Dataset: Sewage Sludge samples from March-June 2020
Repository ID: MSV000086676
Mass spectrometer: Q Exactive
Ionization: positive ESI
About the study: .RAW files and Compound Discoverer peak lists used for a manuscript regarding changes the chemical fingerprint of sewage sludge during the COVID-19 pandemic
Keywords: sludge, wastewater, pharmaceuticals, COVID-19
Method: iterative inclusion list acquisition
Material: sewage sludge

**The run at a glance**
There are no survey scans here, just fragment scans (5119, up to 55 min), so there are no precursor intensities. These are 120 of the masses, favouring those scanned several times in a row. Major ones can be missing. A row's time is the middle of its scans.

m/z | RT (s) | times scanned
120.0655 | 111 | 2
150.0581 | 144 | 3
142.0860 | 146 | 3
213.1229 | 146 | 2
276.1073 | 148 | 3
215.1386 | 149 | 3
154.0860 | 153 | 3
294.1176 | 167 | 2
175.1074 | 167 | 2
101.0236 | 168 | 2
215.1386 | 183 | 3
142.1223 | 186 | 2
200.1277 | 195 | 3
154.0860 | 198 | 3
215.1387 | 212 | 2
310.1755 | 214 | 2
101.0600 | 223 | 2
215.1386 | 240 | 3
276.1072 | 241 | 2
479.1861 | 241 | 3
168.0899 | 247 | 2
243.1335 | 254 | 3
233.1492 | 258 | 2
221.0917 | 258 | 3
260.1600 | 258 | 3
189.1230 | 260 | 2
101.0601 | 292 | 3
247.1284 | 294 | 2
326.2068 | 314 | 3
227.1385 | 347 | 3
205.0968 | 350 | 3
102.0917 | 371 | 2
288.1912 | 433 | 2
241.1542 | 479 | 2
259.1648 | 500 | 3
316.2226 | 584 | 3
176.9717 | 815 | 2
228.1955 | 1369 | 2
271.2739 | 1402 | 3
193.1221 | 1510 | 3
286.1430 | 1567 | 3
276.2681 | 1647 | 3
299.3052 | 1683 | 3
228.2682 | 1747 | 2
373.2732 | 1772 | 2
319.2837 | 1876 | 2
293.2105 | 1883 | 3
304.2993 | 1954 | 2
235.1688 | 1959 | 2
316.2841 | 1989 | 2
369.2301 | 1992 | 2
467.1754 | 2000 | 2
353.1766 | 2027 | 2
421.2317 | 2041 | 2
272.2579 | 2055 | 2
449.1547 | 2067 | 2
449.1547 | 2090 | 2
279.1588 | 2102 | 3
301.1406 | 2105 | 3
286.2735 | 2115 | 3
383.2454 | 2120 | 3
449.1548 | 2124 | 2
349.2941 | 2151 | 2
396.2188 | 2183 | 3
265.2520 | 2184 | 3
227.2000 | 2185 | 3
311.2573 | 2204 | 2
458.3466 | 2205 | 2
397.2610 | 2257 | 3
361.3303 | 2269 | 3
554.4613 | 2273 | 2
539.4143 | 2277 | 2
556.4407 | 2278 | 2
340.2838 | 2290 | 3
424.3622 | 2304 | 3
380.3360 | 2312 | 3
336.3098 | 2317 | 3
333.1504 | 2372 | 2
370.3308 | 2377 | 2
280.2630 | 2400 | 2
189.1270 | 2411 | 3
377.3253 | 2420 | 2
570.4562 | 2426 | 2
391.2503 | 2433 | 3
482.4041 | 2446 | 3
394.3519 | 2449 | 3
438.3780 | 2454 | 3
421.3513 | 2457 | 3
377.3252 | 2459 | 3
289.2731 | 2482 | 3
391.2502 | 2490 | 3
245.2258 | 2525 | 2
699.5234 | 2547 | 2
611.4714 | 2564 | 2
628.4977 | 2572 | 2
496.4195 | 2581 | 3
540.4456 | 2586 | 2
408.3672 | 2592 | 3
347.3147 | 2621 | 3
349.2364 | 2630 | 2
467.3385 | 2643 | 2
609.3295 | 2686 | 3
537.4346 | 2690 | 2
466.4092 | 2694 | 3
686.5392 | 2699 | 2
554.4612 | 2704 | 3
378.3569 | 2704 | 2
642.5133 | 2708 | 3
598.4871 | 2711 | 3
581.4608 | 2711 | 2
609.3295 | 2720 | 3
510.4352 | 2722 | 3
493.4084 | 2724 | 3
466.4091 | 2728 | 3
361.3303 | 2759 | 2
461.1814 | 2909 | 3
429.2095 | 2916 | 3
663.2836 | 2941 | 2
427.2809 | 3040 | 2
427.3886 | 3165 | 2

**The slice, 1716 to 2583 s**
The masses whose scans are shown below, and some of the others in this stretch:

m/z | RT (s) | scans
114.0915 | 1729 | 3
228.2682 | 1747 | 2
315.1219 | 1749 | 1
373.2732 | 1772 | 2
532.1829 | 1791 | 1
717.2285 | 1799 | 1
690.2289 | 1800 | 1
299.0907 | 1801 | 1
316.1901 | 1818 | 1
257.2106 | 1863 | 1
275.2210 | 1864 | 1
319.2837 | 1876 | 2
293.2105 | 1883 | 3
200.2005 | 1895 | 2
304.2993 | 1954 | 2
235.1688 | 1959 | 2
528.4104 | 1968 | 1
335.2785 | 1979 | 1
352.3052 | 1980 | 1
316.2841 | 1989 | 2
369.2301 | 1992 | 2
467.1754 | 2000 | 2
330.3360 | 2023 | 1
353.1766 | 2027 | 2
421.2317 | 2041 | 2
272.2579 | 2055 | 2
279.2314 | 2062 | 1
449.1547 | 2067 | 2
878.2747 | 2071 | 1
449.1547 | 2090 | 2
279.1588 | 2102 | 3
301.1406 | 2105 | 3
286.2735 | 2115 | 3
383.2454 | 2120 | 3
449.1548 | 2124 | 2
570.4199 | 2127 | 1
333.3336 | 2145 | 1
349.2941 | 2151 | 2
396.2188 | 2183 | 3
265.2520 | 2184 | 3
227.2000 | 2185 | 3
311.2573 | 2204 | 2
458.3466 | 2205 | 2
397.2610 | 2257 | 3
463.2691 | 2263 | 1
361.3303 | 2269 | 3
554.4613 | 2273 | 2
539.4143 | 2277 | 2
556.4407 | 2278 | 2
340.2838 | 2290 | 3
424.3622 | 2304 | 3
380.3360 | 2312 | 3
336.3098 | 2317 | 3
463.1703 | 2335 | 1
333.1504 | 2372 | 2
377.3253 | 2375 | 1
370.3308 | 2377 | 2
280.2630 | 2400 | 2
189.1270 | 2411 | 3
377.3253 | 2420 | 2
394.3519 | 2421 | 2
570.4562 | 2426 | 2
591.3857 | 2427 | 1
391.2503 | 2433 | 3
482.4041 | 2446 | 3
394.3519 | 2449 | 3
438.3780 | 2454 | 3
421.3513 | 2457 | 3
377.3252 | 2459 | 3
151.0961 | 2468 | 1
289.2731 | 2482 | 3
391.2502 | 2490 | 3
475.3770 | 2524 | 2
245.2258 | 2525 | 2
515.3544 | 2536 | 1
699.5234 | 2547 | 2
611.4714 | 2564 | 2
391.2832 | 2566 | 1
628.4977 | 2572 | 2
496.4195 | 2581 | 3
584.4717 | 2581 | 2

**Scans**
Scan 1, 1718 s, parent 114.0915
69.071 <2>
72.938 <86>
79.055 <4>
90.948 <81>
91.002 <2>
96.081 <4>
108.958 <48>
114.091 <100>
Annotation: Ion formula probably C6H12NO+. Much of the strong signal is not assigned to this ion.

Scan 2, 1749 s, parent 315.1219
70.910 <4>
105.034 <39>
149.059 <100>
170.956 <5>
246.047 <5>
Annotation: Tentatively Diethylene glycol dibenzoate, O=C(OCCOCCOC(=O)c1ccccc1)c1ccccc1 (C18H18O5, [M+H]+). (p = 0.65).
Peaks: 105.034: C7H5O+; 149.059: C9H9O2+ (C9H10O3 lost)
Ranked candidates for C18H18O5 [M+H]+: 0.65 Diethylene glycol dibenzoate, O=C(OCCOCCOC(=O)c1ccccc1)c1ccccc1; 0.35 other

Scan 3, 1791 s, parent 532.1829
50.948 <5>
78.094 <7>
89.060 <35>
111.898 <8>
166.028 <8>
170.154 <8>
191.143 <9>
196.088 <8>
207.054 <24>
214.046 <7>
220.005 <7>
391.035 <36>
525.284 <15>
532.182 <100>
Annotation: By mass alone: 170.154 C10H20NO+, 89.060 C4H9O2+. No formula scored well. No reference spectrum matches.

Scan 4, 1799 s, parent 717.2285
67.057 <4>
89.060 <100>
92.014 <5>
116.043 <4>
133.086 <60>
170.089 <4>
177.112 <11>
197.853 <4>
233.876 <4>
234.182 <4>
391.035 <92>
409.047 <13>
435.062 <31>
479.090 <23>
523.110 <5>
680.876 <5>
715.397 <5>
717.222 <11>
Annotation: Level 4: C23H40F3N4O18+.
Peaks: 89.060: C4H9O2+; 133.086: C6H13O3+; 177.112: C8H17O4+; 234.182: C10H24N3O3+; 717.222: precursor

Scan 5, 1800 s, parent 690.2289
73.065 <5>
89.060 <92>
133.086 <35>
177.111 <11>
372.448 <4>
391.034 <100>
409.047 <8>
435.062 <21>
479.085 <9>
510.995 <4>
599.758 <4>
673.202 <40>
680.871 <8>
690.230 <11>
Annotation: By mass alone: 89.060 C4H9O2+, 73.065 C4H9O+. No formula scored well. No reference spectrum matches.

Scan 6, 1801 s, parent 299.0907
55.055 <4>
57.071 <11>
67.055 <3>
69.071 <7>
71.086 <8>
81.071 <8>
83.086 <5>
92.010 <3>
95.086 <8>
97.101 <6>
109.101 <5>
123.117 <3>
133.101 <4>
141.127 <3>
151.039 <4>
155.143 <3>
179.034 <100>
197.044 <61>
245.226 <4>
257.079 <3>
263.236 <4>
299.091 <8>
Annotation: Composition C17H15O5+; not identified further. (p = 0.94).
Peaks: 69.071: C5H9+; 81.071: C6H9+; 179.034: C9H7O4+ (C8H8O lost); 197.044: C9H9O5+ (C8H6 lost); 299.091: precursor
Ranked candidates for C17H14O5 [M+H]+: 0.07 Isoneobavachalcone, COc1cc(O)c(C=O)cc1C(=O)C=Cc1ccc(O)cc1; 0.06 COc1cc(O)c(C(=O)C=Cc2ccc(O)cc2)cc1C=O; 0.87 other

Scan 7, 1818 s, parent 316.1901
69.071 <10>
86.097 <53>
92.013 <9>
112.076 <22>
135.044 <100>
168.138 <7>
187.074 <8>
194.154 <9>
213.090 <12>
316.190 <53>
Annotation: Level 3: C19H25NO3 | [M+H]+ | piperettine or isomer | O=C(CCCCC=Cc1ccc2c(c1)OCO2)N1CCCCC1. Class: Organoheterocyclic compounds > Benzodioxoles.
Peaks: 86.097: C5H12N+; 112.076: C6H10NO+; 135.044: C8H7O2+ (C11H19NO lost); 194.154: C12H20NO+ (C7H6O2 lost); 316.190: precursor

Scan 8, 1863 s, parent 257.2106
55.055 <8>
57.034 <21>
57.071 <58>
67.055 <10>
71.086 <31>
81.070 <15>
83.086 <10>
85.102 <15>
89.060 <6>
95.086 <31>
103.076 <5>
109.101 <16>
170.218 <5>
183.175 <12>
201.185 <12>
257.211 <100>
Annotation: Composition C15H29O3+; not identified further. (p = 1.00). Likely class: Glycerolipids.
Peaks: 55.055: C4H7+; 57.034: C3H5O+; 57.071: C4H9+; 67.055: C5H7+ (C10H22O3 lost); 71.086: C5H11+ (C10H18O3 lost); 81.070: C6H9+ (C9H20O3 lost); 83.086: C6H11+ (C9H18O3 lost); 85.102: C6H13+ (C9H16O3 lost); 95.086: C7H11+ (C8H18O3 lost); 103.076: C5H11O2+ (C10H18O lost); 109.101: C8H13+ (C7H16O3 lost); 183.175: C12H23O+ (C3H6O2 lost); 201.185: C12H25O2+ (C3H4O lost); 257.211: precursor

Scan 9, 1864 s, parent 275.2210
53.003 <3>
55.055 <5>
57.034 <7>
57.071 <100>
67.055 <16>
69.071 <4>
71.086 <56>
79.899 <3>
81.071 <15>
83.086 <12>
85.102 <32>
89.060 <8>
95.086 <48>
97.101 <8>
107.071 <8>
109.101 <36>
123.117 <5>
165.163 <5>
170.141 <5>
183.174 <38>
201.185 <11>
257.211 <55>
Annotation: [M+H]+ of MG 12:0, C15H30O4. (p = 0.94).
Peaks: 55.055: C4H7+; 57.034: C3H5O+; 57.071: C4H9+; 67.055: C5H7+; 69.071: C5H9+; 71.086: C5H11+; 81.071: C6H9+; 83.086: C6H11+ (C9H20O4 lost); 85.102: C6H13+ (C9H18O4 lost); 95.086: C7H11+; 97.101: C7H13+ (C8H18O4 lost); 107.071: C4H11O3+ (C11H20O lost); 109.101: C8H13+; 123.117: C9H15+; 165.163: C12H21+; 183.174: C12H23O+ (C3H8O3 lost); 201.185: C12H25O2+ (C3H6O2 lost)

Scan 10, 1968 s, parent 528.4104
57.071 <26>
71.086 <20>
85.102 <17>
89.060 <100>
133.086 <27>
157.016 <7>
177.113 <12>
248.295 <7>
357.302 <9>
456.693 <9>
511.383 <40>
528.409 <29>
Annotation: [M+NH4]+ of C26H54O9; a weak lead is CCCCCCCCCCOCCOCCOCCOCCOCCOCCOCCOCCO or something close to it. (p = 0.69). Likely class: Organooxygen compounds.
Peaks: 57.071: C4H9+; 71.086: C5H11+; 85.102: C6H13+; 89.060: C4H9O2+; 133.086: C6H13O3+; 177.113: C8H17O4+; 528.409: precursor

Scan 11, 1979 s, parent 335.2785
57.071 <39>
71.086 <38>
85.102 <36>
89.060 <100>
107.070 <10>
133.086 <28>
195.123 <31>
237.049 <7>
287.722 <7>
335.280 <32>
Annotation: [M+H]+ of C18H38O5; a weak lead is 2-[2-[2-(2-decoxyethoxy)ethoxy]ethoxy]ethanol, CCCCCCCCCCOCCOCCOCCOCCO or something close to it. (p = 0.69). Likely class: Organooxygen compounds.
Peaks: 57.071: C4H9+; 71.086: C5H11+; 85.102: C6H13+; 107.070: C4H11O3+; 195.123: C8H19O5+ (C10H20 lost); 335.280: precursor

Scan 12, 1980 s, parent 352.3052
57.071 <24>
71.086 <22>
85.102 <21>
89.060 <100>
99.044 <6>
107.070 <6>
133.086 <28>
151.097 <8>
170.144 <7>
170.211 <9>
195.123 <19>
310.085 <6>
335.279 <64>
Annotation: Comes out with scan 11, and the two masses fit one molecule, C18H38O5, as [M+H]+ there and [M+NH4]+ here. So this ion is probably C18H42NO5+.
Peaks: 57.071: C4H9+; 71.086: C5H11+; 85.102: C6H13+; 99.044: C5H7O2+; 107.070: C4H11O3+; 151.097: C6H15O4+; 195.123: C8H19O5+ (C10H23N lost); 335.279: C18H39O5+ (NH3 lost)
Ranked candidates for C18H38O5 [M+NH4]+: 0.37 2-[2-[2-(2-decoxyethoxy)ethoxy]ethoxy]ethanol, CCCCCCCCCCOCCOCCOCCOCCO; 0.05 2-[2-[2-[2-(8-methylnonoxy)ethoxy]ethoxy]ethoxy]ethanol, CC(C)CCCCCCCOCCOCCOCCOCCO; 0.58 other

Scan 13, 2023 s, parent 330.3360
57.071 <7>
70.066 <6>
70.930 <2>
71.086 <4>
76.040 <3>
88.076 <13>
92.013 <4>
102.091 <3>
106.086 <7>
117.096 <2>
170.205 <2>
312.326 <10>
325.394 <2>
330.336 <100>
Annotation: Composition C20H44NO2+; not identified further. (p = 1.00).
Peaks: 57.071: C4H9+; 71.086: C5H11+; 330.336: precursor

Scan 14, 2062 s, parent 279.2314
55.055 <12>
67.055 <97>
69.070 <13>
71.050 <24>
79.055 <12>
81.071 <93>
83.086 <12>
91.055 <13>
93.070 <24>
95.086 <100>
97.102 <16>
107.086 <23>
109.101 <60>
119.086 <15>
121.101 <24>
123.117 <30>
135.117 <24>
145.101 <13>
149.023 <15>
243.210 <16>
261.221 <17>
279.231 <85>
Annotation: Neutral losses: H2O to 261.221, 2 H2O to 243.210. By mass alone: 135.117 C10H15+, 123.117 C9H15+, 121.101 C9H13+, 119.086 C9H11+, 109.101 C8H13+, 107.086 C8H11+, 97.102 C7H13+, 95.086 C7H11+, 93.070 C7H9+, 91.055 C7H7+, 83.086 C6H11+, 81.071 C6H9+, 79.055 C6H7+, 69.070 C5H9+. No formula scored well. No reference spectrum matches.

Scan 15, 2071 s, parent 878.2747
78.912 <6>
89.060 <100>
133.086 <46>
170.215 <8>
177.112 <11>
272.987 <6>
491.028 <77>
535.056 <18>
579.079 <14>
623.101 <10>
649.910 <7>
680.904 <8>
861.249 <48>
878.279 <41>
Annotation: By mass alone: 133.086 C6H13O3+, 89.060 C4H9O2+. No formula scored well. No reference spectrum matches.

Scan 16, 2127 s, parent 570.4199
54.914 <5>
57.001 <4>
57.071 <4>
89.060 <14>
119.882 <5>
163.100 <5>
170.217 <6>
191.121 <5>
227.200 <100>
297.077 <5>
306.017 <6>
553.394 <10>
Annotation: Composition C28H60NO10+; not identified further.

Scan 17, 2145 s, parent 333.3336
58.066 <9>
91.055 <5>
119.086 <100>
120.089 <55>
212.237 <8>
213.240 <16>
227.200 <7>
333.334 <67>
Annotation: [M]+ of C23H42N; a weak lead is dodecyl-[(4-ethylphenyl)methyl]-dimethylazanium, CCCCCCCCCCCC[N+](C)(C)Cc1ccc(CC)cc1 or something close to it. (p = 0.67) Likely class: Benzene and substituted derivatives. The selected precursor is its M+1 isotope peak.

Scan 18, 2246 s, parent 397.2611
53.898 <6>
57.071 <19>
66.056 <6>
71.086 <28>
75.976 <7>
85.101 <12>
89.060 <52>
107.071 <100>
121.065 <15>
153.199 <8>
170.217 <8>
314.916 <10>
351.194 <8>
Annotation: [M+H]+ of C19H40O6S; a weak lead is 2-(2-pentadecoxyethoxy)ethyl hydrogen sulfate, CCCCCCCCCCCCCCCOCCOCCOS(=O)(=O)O or something close to it. (p = 0.67). Likely class: Organic sulfuric acids and derivatives.
Peaks: 57.071: C4H9+; 71.086: C5H11+; 85.101: C6H13+; 89.060: C4H9O2+; 107.071: C4H11O3+; 121.065: C8H9O+

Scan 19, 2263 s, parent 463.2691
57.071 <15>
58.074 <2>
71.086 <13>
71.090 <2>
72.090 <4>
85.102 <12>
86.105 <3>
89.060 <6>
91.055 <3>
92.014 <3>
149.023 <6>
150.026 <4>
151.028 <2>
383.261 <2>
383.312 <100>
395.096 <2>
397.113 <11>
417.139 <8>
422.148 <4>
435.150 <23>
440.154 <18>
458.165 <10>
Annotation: Composition C21H44NaO7S+; not identified further. Another ion of the same compound would help confirm this.

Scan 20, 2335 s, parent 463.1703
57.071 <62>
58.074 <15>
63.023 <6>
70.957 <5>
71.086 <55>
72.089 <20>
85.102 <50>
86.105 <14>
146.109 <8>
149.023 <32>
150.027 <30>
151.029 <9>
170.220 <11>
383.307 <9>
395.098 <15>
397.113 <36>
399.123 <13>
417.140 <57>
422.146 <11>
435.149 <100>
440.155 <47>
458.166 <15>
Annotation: By mass alone: 85.102 C6H13+, 63.023 C5H3+. No formula scored well. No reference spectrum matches.

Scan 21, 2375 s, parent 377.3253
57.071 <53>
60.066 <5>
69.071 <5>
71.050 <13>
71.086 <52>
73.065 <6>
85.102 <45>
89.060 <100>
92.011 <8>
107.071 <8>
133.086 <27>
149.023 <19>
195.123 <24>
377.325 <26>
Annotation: [M+H]+ of C21H44O5; a weak lead is 2-[2-[2-(2-tridecoxyethoxy)ethoxy]ethoxy]ethanol, CCCCCCCCCCCCCOCCOCCOCCOCCO or something close to it. (p = 0.57). Likely class: Organooxygen compounds.
Peaks: 57.071: C4H9+; 69.071: C5H9+; 71.050: C4H7O+; 71.086: C5H11+; 73.065: C4H9O+; 85.102: C6H13+; 107.071: C4H11O3+; 195.123: C8H19O5+ (C13H26 lost); 377.325: precursor

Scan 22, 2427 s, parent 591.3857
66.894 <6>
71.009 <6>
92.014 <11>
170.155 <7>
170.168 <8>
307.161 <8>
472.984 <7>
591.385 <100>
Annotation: Ion formula probably C29H60KO9+. Another ion of the same compound would help confirm this.

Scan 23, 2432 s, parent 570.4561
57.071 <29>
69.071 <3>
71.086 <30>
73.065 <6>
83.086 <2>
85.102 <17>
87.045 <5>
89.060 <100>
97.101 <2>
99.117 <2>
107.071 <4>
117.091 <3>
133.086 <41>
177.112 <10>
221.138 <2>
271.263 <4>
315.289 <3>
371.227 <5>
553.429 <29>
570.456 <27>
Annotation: [M+NH4]+ of C29H60O9; a weak lead is CCCCCCCCCCCCCOCCOCCOCCOCCOCCOCCOCCOCCO or something close to it. (p = 0.53). Likely class: Organooxygen compounds.
Peaks: 57.071: C4H9+; 71.086: C5H11+; 73.065: C4H9O+; 85.102: C6H13+; 87.045: C4H7O2+; 89.060: C4H9O2+; 107.071: C4H11O3+; 133.086: C6H13O3+; 177.112: C8H17O4+; 570.456: precursor

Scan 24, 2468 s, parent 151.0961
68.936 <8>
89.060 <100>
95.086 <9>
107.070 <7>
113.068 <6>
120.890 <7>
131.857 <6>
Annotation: C6H15O4+; most likely C6H14O4 as [M+H]+. No structure assigned. This scan alone may not settle the call. (p = 0.89).
Peaks: 89.060: C4H9O2+ (C2H6O2 lost); 107.070: C4H11O3+ (C2H4O lost)
Ranked candidates for C6H14O4 [M+H]+: 0.35 Triethylene glycol, OCCOCCOCCO; 0.65 other

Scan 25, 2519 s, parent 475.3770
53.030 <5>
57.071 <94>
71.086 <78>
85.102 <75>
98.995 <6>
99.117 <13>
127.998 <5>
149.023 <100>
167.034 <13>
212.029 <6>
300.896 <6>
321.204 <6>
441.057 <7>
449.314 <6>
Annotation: C30H51O4+; most likely C30H50O4 as [M+H]+. No structure assigned. (p = 0.87). Likely class: Benzene and substituted derivatives.
Peaks: 57.071: C4H9+; 71.086: C5H11+; 85.102: C6H13+; 99.117: C7H15+; 149.023: C8H5O3+; 167.034: C8H7O4+
Ranked candidates for C30H50O4 [M+H]+: 0.15 bis(9-methyldecyl) benzene-1,2-dicarboxylate, CC(C)CCCCCCCCOC(=O)c1ccccc1C(=O)OCCCCCCCCC(C)C; 0.07 Diundecyl phthalate, CCCCCCCCCCCOC(=O)c1ccccc1C(=O)OCCCCCCCCCCC; 0.05 bis(3,7,7-trimethyloctyl) benzene-1,2-dicarboxylate, CC(CCCC(C)(C)C)CCOC(=O)c1ccccc1C(=O)OCCC(C)CCCC(C)(C)C; 0.73 other

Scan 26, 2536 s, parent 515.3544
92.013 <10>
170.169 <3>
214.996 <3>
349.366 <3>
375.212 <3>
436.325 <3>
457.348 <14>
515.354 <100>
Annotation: Composition C26H52NaO8+; not identified further. Another ion of the same compound would help confirm this.

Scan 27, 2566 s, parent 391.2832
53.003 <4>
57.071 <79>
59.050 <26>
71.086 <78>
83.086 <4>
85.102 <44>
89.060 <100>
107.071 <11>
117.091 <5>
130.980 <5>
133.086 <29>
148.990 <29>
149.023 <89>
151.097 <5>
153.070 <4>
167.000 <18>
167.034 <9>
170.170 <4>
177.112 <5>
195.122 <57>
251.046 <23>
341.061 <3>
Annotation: C24H39O4+; most likely C24H38O4 as [M+H]+. No structure assigned. (p = 0.84).
Peaks: 57.071: C4H9+; 59.050: C3H7O+; 71.086: C5H11+; 85.102: C6H13+; 107.071: C4H11O3+; 117.091: C6H13O2+; 149.023: C8H5O3+; 151.097: C6H15O4+; 167.034: C8H7O4+

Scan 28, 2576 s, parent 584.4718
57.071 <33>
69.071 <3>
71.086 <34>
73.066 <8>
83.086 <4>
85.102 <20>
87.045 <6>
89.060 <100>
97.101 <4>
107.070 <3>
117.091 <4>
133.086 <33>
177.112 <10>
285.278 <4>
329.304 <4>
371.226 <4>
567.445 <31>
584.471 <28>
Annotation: C30H66NO9+; most likely C30H62O9 as [M+NH4]+. No structure assigned. (p = 0.97). Likely class: Organooxygen compounds.
Peaks: 57.071: C4H9+; 71.086: C5H11+; 73.066: C4H9O+; 85.102: C6H13+; 87.045: C4H7O2+; 89.060: C4H9O2+; 117.091: C6H13O2+; 133.086: C6H13O3+; 177.112: C8H17O4+; 584.471: precursor
Ranked candidates for C30H62O9 [M+NH4]+: 0.50 CCCCCCCCCCCCCCOCCOCCOCCOCCOCCOCCOCCOCCO; 0.50 other

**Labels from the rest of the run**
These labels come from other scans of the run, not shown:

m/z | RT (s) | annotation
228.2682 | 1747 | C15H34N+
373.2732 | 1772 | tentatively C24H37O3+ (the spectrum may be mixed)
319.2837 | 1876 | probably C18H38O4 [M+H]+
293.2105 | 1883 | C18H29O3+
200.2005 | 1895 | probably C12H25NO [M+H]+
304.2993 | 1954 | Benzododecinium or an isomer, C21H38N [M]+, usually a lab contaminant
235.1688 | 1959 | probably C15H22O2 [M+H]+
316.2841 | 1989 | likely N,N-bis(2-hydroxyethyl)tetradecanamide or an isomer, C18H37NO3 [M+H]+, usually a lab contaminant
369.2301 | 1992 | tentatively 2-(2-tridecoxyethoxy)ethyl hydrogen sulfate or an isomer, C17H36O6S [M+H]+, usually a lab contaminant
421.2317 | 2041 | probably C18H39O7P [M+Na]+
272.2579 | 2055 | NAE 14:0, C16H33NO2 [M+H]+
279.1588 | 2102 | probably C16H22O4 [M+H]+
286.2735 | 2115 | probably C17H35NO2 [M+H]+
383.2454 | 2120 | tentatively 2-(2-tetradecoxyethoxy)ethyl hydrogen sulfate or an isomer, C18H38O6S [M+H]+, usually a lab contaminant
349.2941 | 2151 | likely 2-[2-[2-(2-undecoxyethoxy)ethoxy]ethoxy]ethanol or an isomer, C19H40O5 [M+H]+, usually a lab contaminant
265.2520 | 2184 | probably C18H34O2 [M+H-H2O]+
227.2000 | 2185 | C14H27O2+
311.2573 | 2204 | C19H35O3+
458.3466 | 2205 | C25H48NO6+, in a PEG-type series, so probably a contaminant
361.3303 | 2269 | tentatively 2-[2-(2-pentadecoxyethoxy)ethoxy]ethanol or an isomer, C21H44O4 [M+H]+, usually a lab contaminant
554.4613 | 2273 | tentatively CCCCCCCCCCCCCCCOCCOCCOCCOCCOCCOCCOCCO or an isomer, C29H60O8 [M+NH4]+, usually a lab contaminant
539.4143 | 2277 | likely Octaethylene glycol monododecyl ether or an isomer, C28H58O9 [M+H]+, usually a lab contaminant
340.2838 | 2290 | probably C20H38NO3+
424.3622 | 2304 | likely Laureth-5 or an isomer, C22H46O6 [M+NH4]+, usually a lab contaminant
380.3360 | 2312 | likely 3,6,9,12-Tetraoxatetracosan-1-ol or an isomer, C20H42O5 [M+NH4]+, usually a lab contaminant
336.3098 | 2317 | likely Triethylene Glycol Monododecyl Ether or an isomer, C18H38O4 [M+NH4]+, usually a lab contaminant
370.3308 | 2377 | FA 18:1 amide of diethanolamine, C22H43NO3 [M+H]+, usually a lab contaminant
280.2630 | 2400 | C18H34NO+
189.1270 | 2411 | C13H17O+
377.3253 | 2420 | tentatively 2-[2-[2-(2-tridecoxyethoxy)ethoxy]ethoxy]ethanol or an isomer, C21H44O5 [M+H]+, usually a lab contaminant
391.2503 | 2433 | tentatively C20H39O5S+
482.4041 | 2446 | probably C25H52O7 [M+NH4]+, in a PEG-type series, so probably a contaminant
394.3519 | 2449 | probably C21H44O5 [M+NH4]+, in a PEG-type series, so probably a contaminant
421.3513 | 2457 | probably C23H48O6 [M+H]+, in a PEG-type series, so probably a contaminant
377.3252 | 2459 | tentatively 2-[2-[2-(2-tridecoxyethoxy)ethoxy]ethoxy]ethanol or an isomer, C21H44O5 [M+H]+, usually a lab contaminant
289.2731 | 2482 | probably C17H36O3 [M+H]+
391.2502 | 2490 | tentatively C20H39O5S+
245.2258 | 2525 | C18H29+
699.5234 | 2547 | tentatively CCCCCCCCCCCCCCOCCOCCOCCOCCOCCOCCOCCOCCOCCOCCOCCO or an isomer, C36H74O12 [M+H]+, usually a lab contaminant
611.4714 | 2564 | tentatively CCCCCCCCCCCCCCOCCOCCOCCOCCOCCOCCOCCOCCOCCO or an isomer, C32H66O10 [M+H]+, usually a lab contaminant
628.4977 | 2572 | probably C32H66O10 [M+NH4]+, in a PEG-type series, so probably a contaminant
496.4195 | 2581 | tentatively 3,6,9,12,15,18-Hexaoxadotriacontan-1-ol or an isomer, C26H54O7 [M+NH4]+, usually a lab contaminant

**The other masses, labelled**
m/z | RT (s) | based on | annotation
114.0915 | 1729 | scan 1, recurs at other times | tentatively C6H12NO+ (the spectrum may be mixed) (perhaps background, or a peak's tail)
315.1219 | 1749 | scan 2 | tentatively Diethylene glycol dibenzoate, C18H18O5 [M+H]+, usually a lab contaminant
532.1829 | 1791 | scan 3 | no label
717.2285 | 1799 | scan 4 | C23H40F3N4O18+
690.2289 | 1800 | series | likely a PEG-type polymer or detergent, in a series 44.026 Da apart in neutral mass
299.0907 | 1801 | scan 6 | C17H15O5+
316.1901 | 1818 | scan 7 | tentatively piperettine or an isomer, C19H25NO3 [M+H]+
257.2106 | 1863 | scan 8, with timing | probably [M+H-H2O]+ of the molecule that gives 275.2210 (MG 12:0)
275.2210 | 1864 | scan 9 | MG 12:0, C15H30O4 [M+H]+
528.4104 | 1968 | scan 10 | tentatively CCCCCCCCCCOCCOCCOCCOCCOCCOCCOCCOCCO or an isomer, C26H54O9 [M+NH4]+, usually a lab contaminant
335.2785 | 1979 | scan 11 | tentatively 2-[2-[2-(2-decoxyethoxy)ethoxy]ethoxy]ethanol or an isomer, C18H38O5 [M+H]+, usually a lab contaminant
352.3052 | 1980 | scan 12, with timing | probably [M+NH4]+ of the molecule that gives 335.2785 (C18H38O5), usually a lab contaminant
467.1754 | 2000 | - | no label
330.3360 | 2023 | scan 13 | C20H44NO2+
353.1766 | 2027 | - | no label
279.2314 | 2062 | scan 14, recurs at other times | no label (perhaps background, or a peak's tail)
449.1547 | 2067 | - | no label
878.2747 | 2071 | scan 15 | no label
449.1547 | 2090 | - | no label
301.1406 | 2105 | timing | probably [M+Na]+ of the molecule that gives 279.1588 (C16H22O4)
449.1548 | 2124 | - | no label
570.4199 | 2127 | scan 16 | probably C28H60NO10+
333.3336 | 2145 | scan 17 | perhaps an isotope peak of C23H42N+
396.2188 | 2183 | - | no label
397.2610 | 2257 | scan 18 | tentatively 2-(2-pentadecoxyethoxy)ethyl hydrogen sulfate or an isomer, C19H40O6S [M+H]+, usually a lab contaminant
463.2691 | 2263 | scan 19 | probably C21H44NaO7S+
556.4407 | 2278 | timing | probably [M+NH4]+ of the molecule that gives 539.4143 (likely Octaethylene glycol monododecyl ether or an isomer), usually a lab contaminant
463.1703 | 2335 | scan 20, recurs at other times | no label (perhaps background, or a peak's tail)
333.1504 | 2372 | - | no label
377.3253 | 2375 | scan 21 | tentatively 2-[2-[2-(2-tridecoxyethoxy)ethoxy]ethoxy]ethanol or an isomer, C21H44O5 [M+H]+, usually a lab contaminant
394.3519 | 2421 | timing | probably [M+NH4]+ of the molecule that gives 377.3253 (C21H44O5), usually a lab contaminant
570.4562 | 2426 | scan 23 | tentatively CCCCCCCCCCCCCOCCOCCOCCOCCOCCOCCOCCOCCO or an isomer, C29H60O9 [M+NH4]+, usually a lab contaminant
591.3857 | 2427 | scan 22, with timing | probably [M+K]+ of the molecule that gives 570.4562 (tentatively CCCCCCCCCCCCCOCCOCCOCCOCCOCCOCCOCCOCCO or an isomer), usually a lab contaminant
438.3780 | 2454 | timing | probably [M+NH4]+ of the molecule that gives 421.3513 (C23H48O6), in a PEG-type series, so probably a contaminant
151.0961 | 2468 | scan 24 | probably C6H14O4 [M+H]+
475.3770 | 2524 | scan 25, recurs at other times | probably C30H50O4 [M+H]+ (perhaps background, or a peak's tail)
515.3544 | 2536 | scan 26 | probably C26H52NaO8+
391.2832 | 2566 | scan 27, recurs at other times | probably C24H38O4 [M+H]+ (perhaps background, or a peak's tail)
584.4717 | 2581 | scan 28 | probably C30H62O9 [M+NH4]+, in a PEG-type series, so probably a contaminant

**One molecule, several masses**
- At 1864 s, 2 masses probably come from one molecule, MG 12:0 (C15H30O4): 275.2210 [M+H]+ and 257.2106 [M+H-H2O]+.
- At 1979 s, 2 masses probably come from one molecule, tentatively 2-[2-[2-(2-decoxyethoxy)ethoxy]ethoxy]ethanol or an isomer (C18H38O5), usually a lab contaminant: 335.2785 [M+H]+ and 352.3052 [M+NH4]+.
- At 2102 s, 2 masses probably come from one molecule, C16H22O4: 279.1588 [M+H]+ and 301.1406 [M+Na]+.
- At 2277 s, 2 masses probably come from one molecule, likely Octaethylene glycol monododecyl ether or an isomer (C28H58O9), usually a lab contaminant: 539.4143 [M+H]+ and 556.4407 [M+NH4]+.
- At 2420 s, 2 masses probably come from one molecule, tentatively 2-[2-[2-(2-tridecoxyethoxy)ethoxy]ethoxy]ethanol or an isomer (C21H44O5), usually a lab contaminant: 377.3253 [M+H]+ and 394.3519 [M+NH4]+.
- At 2426 s, 2 masses probably come from one molecule, tentatively CCCCCCCCCCCCCOCCOCCOCCOCCOCCOCCOCCOCCO or an isomer (C29H60O9), usually a lab contaminant: 570.4562 [M+NH4]+ and 591.3857 [M+K]+.
- At 2457 s, 2 masses probably come from one molecule, C23H48O6, in a PEG-type series, so probably a contaminant: 421.3513 [M+H]+ and 438.3780 [M+NH4]+.